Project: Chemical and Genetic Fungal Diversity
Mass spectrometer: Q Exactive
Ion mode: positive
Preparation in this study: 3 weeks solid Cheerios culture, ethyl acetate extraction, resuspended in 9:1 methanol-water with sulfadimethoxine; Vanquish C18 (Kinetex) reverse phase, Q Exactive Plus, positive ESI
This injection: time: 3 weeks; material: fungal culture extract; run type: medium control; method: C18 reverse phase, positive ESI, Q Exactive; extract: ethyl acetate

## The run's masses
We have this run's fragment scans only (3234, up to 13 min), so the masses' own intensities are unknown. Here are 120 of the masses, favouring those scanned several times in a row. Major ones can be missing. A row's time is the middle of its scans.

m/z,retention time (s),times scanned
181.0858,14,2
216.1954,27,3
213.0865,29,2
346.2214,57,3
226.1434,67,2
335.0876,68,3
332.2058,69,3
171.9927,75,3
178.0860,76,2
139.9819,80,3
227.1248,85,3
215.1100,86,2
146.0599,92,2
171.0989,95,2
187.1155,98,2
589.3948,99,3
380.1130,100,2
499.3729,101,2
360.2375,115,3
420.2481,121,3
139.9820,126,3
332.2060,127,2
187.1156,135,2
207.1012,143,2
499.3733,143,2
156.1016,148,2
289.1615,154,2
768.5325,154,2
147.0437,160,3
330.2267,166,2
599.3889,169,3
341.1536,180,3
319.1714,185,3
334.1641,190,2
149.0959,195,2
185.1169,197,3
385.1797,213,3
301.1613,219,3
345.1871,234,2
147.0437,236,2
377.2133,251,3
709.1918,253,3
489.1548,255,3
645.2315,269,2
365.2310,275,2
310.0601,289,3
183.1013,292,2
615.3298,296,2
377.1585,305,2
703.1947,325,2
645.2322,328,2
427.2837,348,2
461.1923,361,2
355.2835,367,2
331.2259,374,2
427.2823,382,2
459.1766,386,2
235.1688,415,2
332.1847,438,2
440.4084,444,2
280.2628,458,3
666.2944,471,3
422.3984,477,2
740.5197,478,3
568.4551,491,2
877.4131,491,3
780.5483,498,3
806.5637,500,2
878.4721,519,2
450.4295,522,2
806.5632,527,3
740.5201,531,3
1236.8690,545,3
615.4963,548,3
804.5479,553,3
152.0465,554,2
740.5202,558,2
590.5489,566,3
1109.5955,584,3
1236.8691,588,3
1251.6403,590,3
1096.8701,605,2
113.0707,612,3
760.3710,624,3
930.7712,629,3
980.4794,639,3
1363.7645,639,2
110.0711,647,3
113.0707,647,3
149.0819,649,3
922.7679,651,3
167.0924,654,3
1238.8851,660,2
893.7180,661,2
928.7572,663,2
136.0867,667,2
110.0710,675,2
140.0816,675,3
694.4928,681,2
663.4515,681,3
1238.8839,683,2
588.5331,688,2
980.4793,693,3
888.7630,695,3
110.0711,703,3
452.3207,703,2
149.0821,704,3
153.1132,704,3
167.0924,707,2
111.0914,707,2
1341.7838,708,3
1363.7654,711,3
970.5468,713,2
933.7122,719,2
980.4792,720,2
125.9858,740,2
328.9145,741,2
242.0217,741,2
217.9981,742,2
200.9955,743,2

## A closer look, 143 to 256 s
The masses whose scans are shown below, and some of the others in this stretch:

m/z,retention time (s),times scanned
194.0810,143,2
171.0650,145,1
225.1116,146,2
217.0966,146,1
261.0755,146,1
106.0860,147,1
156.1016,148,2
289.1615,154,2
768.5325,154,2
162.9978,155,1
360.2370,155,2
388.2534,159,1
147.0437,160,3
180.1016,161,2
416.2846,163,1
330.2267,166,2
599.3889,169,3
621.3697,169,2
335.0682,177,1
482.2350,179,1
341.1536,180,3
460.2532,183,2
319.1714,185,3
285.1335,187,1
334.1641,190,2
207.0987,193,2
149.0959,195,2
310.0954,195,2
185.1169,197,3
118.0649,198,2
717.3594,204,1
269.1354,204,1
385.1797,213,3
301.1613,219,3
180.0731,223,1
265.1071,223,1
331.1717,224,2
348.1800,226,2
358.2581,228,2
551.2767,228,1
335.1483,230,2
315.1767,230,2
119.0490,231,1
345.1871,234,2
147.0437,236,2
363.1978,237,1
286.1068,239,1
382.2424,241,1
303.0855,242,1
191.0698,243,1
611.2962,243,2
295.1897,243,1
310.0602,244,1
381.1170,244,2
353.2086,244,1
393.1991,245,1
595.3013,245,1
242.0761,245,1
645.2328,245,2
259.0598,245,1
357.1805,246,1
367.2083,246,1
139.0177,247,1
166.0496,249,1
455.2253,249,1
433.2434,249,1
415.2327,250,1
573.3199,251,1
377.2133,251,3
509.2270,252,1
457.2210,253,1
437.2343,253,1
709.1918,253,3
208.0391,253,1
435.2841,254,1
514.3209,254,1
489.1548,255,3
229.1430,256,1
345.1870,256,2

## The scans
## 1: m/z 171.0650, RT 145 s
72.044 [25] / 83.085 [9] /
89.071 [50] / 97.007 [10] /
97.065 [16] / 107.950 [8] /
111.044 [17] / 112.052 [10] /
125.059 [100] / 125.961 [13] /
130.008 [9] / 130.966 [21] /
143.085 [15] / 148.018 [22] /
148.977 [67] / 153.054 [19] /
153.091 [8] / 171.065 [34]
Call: Ion C8H11O4+, likely [M+H]+ of C8H10O4; structure open.

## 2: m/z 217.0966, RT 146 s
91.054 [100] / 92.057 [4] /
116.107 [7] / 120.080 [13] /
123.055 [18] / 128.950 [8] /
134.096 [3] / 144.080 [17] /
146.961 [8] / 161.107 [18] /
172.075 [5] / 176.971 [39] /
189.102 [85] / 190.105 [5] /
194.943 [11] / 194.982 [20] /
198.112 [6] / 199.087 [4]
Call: Ion C12H13N2O2+, likely [M+H]+ of C12H12N2O2; structure open.
Fragment ions:
  91.054: C7H7+
  120.080: C8H10N+ (loss of C4H3NO2)
  123.055: C6H7N2O+ (loss of C6H6O)
  144.080: C10H10N+ (loss of C2H3NO2)
  161.107: C10H13N2+ (loss of C2O2)
  172.075: C11H10NO+ (loss of CH3NO)
  189.102: C11H13N2O+ (loss of CO)
Candidates for C12H12N2O2 [M+H]+, with the chance of each:
  Cyclo-(dehydroAla-Phe), C=C1NC(=O)C(Cc2ccccc2)NC1=O (43%)
  other (57%)

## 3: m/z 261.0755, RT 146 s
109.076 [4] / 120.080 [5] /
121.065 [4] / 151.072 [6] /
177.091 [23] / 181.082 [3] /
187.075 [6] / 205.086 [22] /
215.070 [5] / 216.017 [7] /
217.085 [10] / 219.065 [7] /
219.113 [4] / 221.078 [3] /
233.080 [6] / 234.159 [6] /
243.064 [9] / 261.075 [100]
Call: Neutral losses: H2O to 243.064, C2H2O to 219.065, CO2 to 217.085. Tentative formulas, best first: C14H13O5+ 0.94. Top candidate: [M+H]+ of C14H12O5. If C14H13O5+: assigned product ions: 243.064 C14H11O4+, 233.080 C13H13O4+, 219.065 C12H11O4+, 217.085 C13H13O3+, 215.070 C13H11O3+, 205.086 C12H13O3+, 187.075 C12H11O2+, 177.091 C11H13O2+, 121.065 C8H9O+. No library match.

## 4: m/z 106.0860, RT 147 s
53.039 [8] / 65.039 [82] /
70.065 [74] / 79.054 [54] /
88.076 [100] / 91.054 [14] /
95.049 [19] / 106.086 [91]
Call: [M+H]+ of C4H11NO2, probably Diethanolamine, OCCNCCO. Likely class: Organonitrogen compounds.
Fragment ions:
  53.039: C4H5+ (loss of 2 H2O + NH3)
  70.065: C4H8N+ (loss of 2 H2O)
  88.076: C4H10NO+ (loss of H2O)
  106.086: C4H12NO2+ precursor
Candidates for C4H11NO2 [M+H]+, with the chance of each:
  Diethanolamine, OCCNCCO (87%)
  other (13%)

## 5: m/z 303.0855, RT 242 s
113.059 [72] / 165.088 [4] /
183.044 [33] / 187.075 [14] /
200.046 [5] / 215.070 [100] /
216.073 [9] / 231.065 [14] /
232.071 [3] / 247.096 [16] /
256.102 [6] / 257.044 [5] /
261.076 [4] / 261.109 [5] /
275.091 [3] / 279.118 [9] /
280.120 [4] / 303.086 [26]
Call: [M+H]+ of C16H14O6; a weak lead is COc1cc(C=O)cc(-c2cc(C=O)cc(OC)c2O)c1O or something close to it.
Fragment ions:
  113.059: C6H9O2+
  183.044: C12H7O2+
  187.075: C12H11O2+
  215.070: C13H11O3+ (loss of C3H4O3)
  231.065: C13H11O4+ (loss of C3H4O2)
  247.096: C14H15O4+ (loss of C2O2)
  257.044: C14H9O5+ (loss of C2H6O)
  303.086: C16H15O6+ precursor
Candidates for C16H14O6 [M+H]+, with the chance of each:
  COc1cc(C=O)cc(-c2cc(C=O)cc(OC)c2O)c1O (42%)
  other (58%)

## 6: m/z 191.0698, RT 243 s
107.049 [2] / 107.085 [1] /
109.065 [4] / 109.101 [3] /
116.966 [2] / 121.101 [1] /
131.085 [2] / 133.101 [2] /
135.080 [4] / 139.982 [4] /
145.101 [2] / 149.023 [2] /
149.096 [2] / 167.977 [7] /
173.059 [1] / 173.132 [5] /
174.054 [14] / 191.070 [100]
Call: Best ion formula, uncertain: C11H11O3+. This scan alone may not settle the call.

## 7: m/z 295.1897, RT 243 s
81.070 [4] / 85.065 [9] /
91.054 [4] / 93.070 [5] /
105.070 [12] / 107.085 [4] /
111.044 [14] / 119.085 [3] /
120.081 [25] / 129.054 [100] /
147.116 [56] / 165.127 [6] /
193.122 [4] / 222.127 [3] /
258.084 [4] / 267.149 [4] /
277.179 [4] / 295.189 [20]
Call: Tentative formulas, best first: C17H27O4+ 0.88. Top candidate: [M+H]+ of C17H26O4. If C17H27O4+: peaks explained: 193.122 C12H17O2+, 165.127 C11H17O+, 147.116 C11H15+, 129.054 C6H9O3+, 111.044 C6H7O2+, 107.085 C8H11+, 105.070 C8H9+, 93.070 C7H9+, 85.065 C5H9O+, 81.070 C6H9+. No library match.

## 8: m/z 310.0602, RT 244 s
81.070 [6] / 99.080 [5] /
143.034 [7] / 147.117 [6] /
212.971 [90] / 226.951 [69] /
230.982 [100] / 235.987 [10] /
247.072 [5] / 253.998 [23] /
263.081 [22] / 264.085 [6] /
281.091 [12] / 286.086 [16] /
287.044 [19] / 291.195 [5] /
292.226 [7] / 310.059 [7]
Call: Likely inorganic or metal-containing ion.

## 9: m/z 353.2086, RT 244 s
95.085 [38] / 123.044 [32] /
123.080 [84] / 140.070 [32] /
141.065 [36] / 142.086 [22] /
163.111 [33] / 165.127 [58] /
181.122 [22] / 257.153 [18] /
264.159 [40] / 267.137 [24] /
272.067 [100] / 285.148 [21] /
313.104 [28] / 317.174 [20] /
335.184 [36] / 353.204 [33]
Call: Best ion formula, uncertain: C21H30NaO3+. Another ion of the same compound would help confirm this.

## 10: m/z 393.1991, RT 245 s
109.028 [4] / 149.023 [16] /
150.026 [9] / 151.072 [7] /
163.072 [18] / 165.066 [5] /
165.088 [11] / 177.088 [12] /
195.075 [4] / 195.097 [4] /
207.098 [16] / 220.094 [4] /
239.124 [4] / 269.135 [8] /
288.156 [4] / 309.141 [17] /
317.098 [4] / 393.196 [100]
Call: Fragments with one fitting formula: 109.028 C6H5O2+. No formula scored well. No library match.

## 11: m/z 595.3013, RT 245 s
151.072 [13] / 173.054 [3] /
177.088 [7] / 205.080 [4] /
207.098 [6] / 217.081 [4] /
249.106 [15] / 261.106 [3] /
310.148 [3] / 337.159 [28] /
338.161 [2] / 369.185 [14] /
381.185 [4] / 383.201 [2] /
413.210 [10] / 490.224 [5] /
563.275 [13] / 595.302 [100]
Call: Best ion formula, uncertain: C36H44NaO6+. Another ion of the same compound would help confirm this.
Fragment ions:
  151.072: C7H12NaO2+
  177.088: C9H14NaO2+
  207.098: C10H16NaO3+
  337.159: C25H21O+
  369.185: C26H25O2+
  383.201: C27H27O2+
  413.210: C28H29O3+
  563.275: C35H40NaO5+ (loss of CH4O)
  595.302: C36H44NaO6+ precursor

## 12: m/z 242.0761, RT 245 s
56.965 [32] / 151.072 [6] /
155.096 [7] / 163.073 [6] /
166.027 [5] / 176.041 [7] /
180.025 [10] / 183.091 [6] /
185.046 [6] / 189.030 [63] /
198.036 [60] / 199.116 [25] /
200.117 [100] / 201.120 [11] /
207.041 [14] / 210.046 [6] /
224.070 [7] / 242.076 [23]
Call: No formula scored well. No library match.

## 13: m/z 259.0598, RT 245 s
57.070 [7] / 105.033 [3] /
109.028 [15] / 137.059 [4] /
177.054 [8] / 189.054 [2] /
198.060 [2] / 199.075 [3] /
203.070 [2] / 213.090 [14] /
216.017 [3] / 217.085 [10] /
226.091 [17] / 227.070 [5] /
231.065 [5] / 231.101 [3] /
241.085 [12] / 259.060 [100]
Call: Composition C14H11O5+; not identified further. This scan alone may not settle the call.

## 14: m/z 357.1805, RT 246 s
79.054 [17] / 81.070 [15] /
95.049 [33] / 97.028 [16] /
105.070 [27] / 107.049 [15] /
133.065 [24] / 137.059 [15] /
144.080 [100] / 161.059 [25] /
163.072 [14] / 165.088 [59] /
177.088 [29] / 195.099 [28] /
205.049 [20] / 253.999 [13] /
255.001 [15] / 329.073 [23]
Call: Best ion formula, uncertain: C20H25N2O4+. This scan alone may not settle the call.
Fragment ions:
  79.054: C6H7+
  81.070: C6H9+
  95.049: C6H7O+
  97.028: C5H5O2+
  105.070: C8H9+
  107.049: C7H7O+
  133.065: C9H9O+
  137.059: C8H9O2+
  144.080: C10H10N+
  161.059: C10H9O2+
  205.049: C11H9O4+

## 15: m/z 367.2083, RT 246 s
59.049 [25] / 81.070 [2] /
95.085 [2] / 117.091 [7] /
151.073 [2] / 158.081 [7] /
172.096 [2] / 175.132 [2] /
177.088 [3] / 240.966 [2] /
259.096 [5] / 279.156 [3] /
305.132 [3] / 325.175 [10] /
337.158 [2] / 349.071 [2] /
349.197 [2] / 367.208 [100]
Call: Ion C18H32NaO6+, likely [M+Na]+ of C18H32O6; structure open. This scan alone may not settle the call.
Fragment ions:
  59.049: C3H7O+
  81.070: C6H9+
  95.085: C7H11+
  117.091: C6H13O2+
  151.073: C7H12NaO2+
  175.132: C9H19O3+
  177.088: C9H14NaO2+
  279.156: C14H24NaO4+ (loss of C4H8O2)
  349.197: C18H30NaO5+ (loss of H2O)
  367.208: C18H32NaO6+ precursor

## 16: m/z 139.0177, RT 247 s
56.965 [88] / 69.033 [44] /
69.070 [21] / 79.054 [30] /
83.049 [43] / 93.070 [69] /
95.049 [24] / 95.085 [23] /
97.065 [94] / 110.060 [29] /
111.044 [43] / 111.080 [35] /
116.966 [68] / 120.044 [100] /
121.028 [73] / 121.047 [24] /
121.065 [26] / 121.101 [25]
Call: Likely calcium adduct ion: CaC4H7N2O+. This scan alone may not settle the call.

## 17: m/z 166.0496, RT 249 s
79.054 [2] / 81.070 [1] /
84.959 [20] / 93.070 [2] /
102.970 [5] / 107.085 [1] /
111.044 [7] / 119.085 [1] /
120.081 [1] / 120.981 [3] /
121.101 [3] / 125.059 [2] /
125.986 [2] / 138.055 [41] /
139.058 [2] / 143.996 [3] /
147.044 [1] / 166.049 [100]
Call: Best ion formula, uncertain: C8H8NO3+.
Fragment ions:
  79.054: C6H7+ (loss of C2HNO3)
  111.044: C6H7O2+ (loss of C2HNO)
  138.055: C7H8NO2+ (loss of CO)
  166.049: C8H8NO3+ precursor

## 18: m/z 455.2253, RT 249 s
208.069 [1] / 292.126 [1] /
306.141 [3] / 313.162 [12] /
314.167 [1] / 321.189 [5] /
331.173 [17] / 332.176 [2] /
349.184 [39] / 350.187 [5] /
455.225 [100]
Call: [M+Na]+ of C22H32N4O5; a weak lead is CC(C)CC1NC(=O)C(C)N(C)C(=O)CNC(=O)C(C(O)c2ccccc2)N(C)C1=O or something close to it.
Fragment ions:
  306.141: C13H21N3NaO4+
  313.162: C15H22N4NaO2+
  321.189: C14H26N4NaO3+
  331.173: C15H24N4NaO3+
  349.184: C15H26N4NaO4+
  455.225: C22H32N4NaO5+ precursor

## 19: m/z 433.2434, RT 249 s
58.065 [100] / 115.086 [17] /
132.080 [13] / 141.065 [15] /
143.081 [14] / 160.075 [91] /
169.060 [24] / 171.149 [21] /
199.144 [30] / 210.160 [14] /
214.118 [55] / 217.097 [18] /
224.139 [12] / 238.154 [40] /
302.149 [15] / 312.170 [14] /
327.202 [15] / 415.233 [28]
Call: Appears at about the same time as scan 18, and the two masses fit one molecule, C22H32N4O5, as [M+Na]+ there and [M+H]+ here. [M+H]+ of C22H32N4O5; a weak lead is CC(C)CC1NC(=O)C(C)N(C)C(=O)CNC(=O)C(C(O)c2ccccc2)N(C)C1=O or something close to it. Likely class: Carboxylic acids and derivatives.
Fragment ions:
  58.065: C3H8N+
  115.086: C5H11N2O+
  132.080: C9H10N+
  141.065: C6H9N2O2+
  143.081: C6H11N2O2+
  160.075: C10H10NO+
  169.060: C7H9N2O3+
  171.149: C9H19N2O+
  199.144: C10H19N2O2+
  210.160: C11H20N3O+
  214.118: C9H16N3O3+
  217.097: C12H13N2O2+
  224.139: C11H18N3O2+
  238.154: C12H20N3O2+
  302.149: C16H20N3O3+
  312.170: C18H22N3O2+
  327.202: C15H27N4O4+
  415.233: C22H31N4O4+ (loss of H2O)

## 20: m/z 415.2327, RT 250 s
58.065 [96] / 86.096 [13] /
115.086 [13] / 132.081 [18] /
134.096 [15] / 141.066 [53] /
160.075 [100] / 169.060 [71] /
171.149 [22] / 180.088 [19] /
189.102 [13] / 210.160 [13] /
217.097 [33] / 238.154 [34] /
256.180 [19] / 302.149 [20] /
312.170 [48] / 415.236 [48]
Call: [M+H]+ of C22H30N4O4; a weak lead is Tentoxin, CC(C)CC1NC(=O)C(C)N(C)C(=O)CNC(=O)C(=Cc2ccccc2)N(C)C1=O or something close to it. Likely class: Carboxylic acids and derivatives.
Fragment ions:
  58.065: C3H8N+
  86.096: C5H12N+
  115.086: C5H11N2O+
  132.081: C9H10N+
  134.096: C9H12N+
  141.066: C6H9N2O2+
  160.075: C10H10NO+
  169.060: C7H9N2O3+
  171.149: C9H19N2O+
  189.102: C11H13N2O+
  210.160: C11H20N3O+
  217.097: C12H13N2O2+
  238.154: C12H20N3O2+
  256.180: C16H22N3+
  302.149: C16H20N3O3+
  312.170: C18H22N3O2+
  415.236: C22H31N4O4+ precursor

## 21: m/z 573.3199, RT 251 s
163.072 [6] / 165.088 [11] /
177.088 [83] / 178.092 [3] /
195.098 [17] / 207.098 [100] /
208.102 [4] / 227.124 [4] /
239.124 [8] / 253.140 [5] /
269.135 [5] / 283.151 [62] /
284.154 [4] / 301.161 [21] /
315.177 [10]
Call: Best ion formula, uncertain: C36H45O6+. Another ion of the same compound would help confirm this. Some main peaks are unassigned, so the spectrum may be mixed.

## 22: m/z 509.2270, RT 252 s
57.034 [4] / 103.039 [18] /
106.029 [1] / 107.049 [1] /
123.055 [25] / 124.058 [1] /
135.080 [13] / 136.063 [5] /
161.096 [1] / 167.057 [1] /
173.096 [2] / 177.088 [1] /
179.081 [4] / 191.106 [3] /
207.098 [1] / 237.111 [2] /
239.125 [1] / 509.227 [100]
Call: Best ion formula, uncertain: C28H33N2O7+.
Fragment ions:
  57.034: C3H5O+
  103.039: C4H7O3+
  106.029: C6H4NO+
  107.049: C7H7O+
  123.055: C6H7N2O+
  135.080: C9H11O+
  136.063: C7H8N2O+•
  161.096: C11H13O+
  173.096: C12H13O+
  179.081: C9H11N2O2+
  191.106: C12H15O2+
  237.111: C13H17O4+
  509.227: C28H33N2O7+ precursor
Candidates for C28H33N2O7 [M]+, with the chance of each:
  CC(C)(c1ccc(OCC(O)COC=O)cc1)c1ccc(OCC(O)C[n+]2cccc(C(N)=O)c2)cc1 (in silico) (18%)
  other (82%)

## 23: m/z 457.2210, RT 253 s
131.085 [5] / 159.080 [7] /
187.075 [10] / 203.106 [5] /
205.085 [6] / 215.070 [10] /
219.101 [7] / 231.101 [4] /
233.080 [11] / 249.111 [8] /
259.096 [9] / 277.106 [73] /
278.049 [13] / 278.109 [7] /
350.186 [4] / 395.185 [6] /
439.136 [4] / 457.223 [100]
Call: Composition C26H33O7+; not identified further. This scan alone may not settle the call.
Fragment ions:
  131.085: C10H11+
  159.080: C11H11O+
  187.075: C12H11O2+
  203.106: C13H15O2+
  205.085: C12H13O3+
  215.070: C13H11O3+
  219.101: C13H15O3+
  231.101: C14H15O3+
  233.080: C13H13O4+
  249.111: C14H17O4+
  259.096: C15H15O4+
  277.106: C15H17O5+
  395.185: C24H27O5+ (loss of C2H6O2)
  457.223: C26H33O7+ precursor

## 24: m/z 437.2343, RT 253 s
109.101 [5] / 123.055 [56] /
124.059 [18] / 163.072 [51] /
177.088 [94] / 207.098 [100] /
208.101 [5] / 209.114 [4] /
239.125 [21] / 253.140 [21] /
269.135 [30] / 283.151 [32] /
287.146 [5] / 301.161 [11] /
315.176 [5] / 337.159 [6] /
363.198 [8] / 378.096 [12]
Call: Fragments with one fitting formula: 123.055 C6H7N2O+, 109.101 C8H13+. No formula scored well. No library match.

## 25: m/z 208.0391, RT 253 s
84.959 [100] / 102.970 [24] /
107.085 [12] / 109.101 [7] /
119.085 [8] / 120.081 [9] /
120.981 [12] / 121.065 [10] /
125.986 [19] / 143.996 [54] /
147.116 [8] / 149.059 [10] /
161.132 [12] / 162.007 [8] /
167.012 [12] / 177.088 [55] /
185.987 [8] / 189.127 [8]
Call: No formula scored well. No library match.

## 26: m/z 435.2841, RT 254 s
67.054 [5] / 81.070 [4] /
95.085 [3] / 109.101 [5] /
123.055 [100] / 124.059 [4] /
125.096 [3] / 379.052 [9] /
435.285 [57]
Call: Best ion formula, uncertain: C24H39N2O5+. Another ion of the same compound would help confirm this.
Fragment ions:
  67.054: C5H7+
  81.070: C6H9+
  109.101: C8H13+
  123.055: C6H7N2O+
  435.285: C24H39N2O5+ precursor

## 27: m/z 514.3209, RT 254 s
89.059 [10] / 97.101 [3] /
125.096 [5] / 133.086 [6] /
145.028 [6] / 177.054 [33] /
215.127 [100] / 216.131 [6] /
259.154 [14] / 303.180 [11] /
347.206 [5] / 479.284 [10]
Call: Ion C23H48NO11+, likely [M+NH4]+ of C23H44O11; structure open.
Fragment ions:
  89.059: C4H9O2+
  125.096: C8H13O+
  133.086: C6H13O3+
  145.028: C9H5O2+
  177.054: C10H9O3+
  215.127: C11H19O4+
  259.154: C13H23O5+
  479.284: C23H43O10+ (loss of H2O + NH3)
Candidates for C23H44O11 [M+NH4]+, with the chance of each:
  O=C(O)CCCCCCCC(=O)OCCOCCOCCOCCOCCOCCOCCO (in silico) (15%)
  O=C(CCCCCCCC(=O)OCCOCCOCCOCCO)OCCOCCOCCO (in silico) (7%)
  other (78%)

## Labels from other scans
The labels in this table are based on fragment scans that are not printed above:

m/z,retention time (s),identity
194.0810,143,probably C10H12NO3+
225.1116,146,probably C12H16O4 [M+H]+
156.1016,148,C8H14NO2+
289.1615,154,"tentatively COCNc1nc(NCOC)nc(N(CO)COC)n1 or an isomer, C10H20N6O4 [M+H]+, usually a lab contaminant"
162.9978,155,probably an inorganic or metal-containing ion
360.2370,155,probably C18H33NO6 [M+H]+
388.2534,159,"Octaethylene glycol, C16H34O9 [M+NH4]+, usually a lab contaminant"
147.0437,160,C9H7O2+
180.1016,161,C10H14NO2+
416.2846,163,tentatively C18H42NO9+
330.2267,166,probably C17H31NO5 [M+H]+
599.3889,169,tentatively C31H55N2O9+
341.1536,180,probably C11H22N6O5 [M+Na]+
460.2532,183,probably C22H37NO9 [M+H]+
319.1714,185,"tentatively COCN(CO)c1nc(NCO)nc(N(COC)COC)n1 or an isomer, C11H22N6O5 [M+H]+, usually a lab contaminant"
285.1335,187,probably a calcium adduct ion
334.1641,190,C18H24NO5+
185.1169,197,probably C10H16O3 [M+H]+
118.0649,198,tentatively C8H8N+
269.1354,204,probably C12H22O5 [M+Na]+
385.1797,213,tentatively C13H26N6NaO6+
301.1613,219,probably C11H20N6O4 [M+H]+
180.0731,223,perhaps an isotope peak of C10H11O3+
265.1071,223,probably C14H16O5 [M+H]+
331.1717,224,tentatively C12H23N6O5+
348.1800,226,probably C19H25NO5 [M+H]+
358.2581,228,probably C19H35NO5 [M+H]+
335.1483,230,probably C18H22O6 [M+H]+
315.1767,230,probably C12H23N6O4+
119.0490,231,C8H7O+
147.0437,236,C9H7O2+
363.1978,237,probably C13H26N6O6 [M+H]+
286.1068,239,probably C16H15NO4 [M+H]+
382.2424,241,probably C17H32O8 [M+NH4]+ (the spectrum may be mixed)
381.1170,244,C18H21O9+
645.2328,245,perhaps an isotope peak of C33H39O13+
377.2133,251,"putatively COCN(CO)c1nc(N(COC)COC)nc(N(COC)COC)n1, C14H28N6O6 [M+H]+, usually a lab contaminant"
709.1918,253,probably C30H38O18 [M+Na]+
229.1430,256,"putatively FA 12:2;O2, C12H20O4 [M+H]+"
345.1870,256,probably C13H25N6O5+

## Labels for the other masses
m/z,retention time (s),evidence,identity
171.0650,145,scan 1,probably C8H10O4 [M+H]+
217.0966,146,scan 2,probably C12H12N2O2 [M+H]+
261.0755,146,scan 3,not assigned
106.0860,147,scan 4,"likely Diethanolamine, C4H11NO2 [M+H]+, usually a lab contaminant"
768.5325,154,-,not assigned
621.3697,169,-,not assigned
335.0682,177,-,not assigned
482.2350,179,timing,probably [M+Na]+ of the molecule that gives 460.2532 (C22H37NO9)
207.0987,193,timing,probably [M+Na]+ of the molecule that gives 185.1169 (C10H16O3)
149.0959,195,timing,probably [M+H-2H2O]+ of the molecule that gives 185.1169 (C10H16O3)
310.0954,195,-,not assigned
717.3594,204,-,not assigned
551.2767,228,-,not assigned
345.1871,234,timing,probably [M+H-H2O]+ of the molecule that gives 363.1978 (C13H26N6O6)
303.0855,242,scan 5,"tentatively COc1cc(C=O)cc(-c2cc(C=O)cc(OC)c2O)c1O or an isomer, C16H14O6 [M+H]+"
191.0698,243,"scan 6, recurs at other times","tentatively C11H11O3+ (perhaps background, or a peak's tail)"
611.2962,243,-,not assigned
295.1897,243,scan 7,not assigned
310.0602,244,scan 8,probably an inorganic or metal-containing ion
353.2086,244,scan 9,tentatively C21H30NaO3+
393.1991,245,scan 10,not assigned
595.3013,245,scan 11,tentatively C36H44NaO6+
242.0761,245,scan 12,not assigned
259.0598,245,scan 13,probably C14H11O5+
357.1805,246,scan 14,tentatively C20H25N2O4+
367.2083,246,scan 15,probably C18H32O6 [M+Na]+
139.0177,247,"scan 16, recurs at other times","probably a calcium adduct ion (perhaps background, or a peak's tail)"
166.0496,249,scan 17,tentatively C8H8NO3+
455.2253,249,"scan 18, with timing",probably [M+Na]+ of the molecule that gives 433.2434 (C22H32N4O5)
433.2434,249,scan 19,"tentatively CC(C)CC1NC(=O)C(C)N(C)C(=O)CNC(=O)C(C(O)c2ccccc2)N(C)C1=O or an isomer, C22H32N4O5 [M+H]+"
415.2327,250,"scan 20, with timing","tentatively Tentoxin or an isomer, C22H30N4O4 [M+H]+, though it may just be [M+H-H2O]+ of the molecule that gives 433.2434 (C22H32N4O5)"
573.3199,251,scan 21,tentatively C36H45O6+ (the spectrum may be mixed)
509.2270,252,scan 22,tentatively C28H33N2O7+
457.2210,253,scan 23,probably C26H33O7+
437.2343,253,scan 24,not assigned
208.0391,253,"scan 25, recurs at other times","not assigned (perhaps background, or a peak's tail)"
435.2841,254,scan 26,tentatively C24H39N2O5+
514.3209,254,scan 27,probably C23H44O11 [M+NH4]+
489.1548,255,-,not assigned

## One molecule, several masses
- At 183 s, 2 masses probably come from one molecule, C22H37NO9: 460.2532 [M+H]+ and 482.2350 [M+Na]+.
- At 197 s, 3 masses probably come from one molecule, C10H16O3: 185.1169 [M+H]+, 207.0987 [M+Na]+ and 149.0959 [M+H-2H2O]+.
- At 237 s, 2 masses probably come from one molecule, C13H26N6O6: 363.1978 [M+H]+ and 345.1871 [M+H-H2O]+.
- At 249 s, 2 masses probably come from one molecule, tentatively CC(C)CC1NC(=O)C(C)N(C)C(=O)CNC(=O)C(C(O)c2ccccc2)N(C)C1=O or an isomer (C22H32N4O5): 433.2434 [M+H]+ and 455.2253 [M+Na]+.